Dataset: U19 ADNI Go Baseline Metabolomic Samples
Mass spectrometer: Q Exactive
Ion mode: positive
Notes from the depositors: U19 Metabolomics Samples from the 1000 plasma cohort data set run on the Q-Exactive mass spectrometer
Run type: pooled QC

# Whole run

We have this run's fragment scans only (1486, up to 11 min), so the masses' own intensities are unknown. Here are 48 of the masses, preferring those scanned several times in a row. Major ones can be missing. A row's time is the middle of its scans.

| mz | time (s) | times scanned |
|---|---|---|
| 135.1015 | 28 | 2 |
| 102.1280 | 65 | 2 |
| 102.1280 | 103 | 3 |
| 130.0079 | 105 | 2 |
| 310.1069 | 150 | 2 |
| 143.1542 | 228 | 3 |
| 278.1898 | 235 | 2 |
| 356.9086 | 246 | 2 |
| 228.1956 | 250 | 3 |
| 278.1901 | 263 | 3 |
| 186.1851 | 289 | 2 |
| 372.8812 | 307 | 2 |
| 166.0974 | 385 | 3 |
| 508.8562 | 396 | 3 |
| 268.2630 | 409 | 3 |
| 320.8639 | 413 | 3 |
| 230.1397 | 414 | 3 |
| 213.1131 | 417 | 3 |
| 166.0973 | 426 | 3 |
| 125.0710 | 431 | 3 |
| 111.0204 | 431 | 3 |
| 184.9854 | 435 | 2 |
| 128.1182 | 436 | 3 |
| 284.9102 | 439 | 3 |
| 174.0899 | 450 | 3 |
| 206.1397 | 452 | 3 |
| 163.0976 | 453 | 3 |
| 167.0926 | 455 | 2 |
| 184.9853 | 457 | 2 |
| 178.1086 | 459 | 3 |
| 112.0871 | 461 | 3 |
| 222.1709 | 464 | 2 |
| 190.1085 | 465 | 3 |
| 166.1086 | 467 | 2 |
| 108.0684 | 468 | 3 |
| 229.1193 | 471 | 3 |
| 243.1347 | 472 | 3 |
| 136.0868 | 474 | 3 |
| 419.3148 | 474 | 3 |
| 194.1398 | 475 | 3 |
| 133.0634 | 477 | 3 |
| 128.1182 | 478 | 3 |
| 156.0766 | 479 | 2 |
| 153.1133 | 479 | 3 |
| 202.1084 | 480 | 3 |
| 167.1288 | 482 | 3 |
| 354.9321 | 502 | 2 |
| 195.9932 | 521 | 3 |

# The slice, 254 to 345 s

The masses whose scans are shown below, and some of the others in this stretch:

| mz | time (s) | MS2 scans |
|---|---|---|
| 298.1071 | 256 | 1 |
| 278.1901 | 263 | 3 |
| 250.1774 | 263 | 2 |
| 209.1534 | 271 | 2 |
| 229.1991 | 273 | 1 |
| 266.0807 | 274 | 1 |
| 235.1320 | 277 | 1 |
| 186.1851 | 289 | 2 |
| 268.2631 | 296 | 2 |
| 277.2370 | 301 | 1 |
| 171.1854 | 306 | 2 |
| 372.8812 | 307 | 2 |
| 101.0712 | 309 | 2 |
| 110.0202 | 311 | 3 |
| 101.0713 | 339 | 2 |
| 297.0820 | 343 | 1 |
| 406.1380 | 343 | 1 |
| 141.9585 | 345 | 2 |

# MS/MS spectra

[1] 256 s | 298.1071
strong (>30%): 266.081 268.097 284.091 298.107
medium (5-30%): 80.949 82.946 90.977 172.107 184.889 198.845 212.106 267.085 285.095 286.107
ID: Likely formula C17H15NO4 ([M+H]+, ion C17H16NO4+). Confidence 0.85.
Peak assignments: 298.107 C17H16NO4+ precursor; 284.091 C16H14NO4+ (loss of CH2); 268.097 C16H14NO3+ (loss of CH2O); 266.081 C16H12NO3+ (loss of CH4O)

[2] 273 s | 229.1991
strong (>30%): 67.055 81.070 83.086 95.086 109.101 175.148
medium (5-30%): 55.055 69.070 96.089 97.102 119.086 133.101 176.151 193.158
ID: The ion is C13H26NO2+. Confidence 0.98. Likely class: Fatty Acyls. The selected precursor is its M+1 isotope peak.

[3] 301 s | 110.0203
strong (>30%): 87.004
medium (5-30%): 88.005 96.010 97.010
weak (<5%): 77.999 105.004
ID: Likely inorganic or metal-containing ion. This scan alone may not settle the call. Confidence 0.89.

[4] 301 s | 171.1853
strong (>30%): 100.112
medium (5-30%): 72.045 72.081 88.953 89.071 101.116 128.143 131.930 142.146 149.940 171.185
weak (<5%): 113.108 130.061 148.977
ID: Likely formula C10H22N2 ([M+H]+, ion C10H23N2+). Confidence 0.89.
Peak assignments: 171.185 C10H23N2+ precursor; 128.143 C8H18N+ (loss of C2H5N); 113.108 C6H13N2+ (loss of C4H10); 100.112 C6H14N+ (loss of C4H9N); 72.081 C4H10N+ (loss of C6H13N)

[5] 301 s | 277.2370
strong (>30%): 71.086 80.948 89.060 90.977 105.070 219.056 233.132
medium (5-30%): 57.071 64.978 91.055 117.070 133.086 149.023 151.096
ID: Likely formula C15H32O4 ([M+H]+, ion C15H33O4+). Much of the strong signal is not assigned to this ion.

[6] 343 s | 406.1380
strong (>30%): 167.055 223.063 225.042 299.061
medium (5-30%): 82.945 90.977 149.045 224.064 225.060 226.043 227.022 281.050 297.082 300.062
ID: Likely siloxane background ion. Confidence 0.95.

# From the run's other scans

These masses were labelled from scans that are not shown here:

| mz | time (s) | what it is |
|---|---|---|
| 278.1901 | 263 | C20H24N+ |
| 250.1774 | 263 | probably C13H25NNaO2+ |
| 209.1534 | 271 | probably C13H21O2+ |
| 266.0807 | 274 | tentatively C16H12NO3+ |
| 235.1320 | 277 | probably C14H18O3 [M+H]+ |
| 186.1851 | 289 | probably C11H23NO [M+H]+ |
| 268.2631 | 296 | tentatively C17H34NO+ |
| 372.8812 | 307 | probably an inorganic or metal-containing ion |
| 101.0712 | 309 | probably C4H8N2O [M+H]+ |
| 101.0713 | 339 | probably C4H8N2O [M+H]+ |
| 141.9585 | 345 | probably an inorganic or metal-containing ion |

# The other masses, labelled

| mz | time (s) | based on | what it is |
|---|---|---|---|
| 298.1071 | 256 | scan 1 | probably C17H15NO4 [M+H]+ |
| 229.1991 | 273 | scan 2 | perhaps an isotope peak of C13H26NO2+ |
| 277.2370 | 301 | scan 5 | probably C15H32O4 [M+H]+ (the spectrum may be mixed) |
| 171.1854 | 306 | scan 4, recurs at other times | probably C10H22N2 [M+H]+ (perhaps background, or a peak's tail) |
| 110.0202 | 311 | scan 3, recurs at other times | probably an inorganic or metal-containing ion (perhaps background, or a peak's tail) |
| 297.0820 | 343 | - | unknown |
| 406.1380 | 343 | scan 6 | probably a siloxane background ion |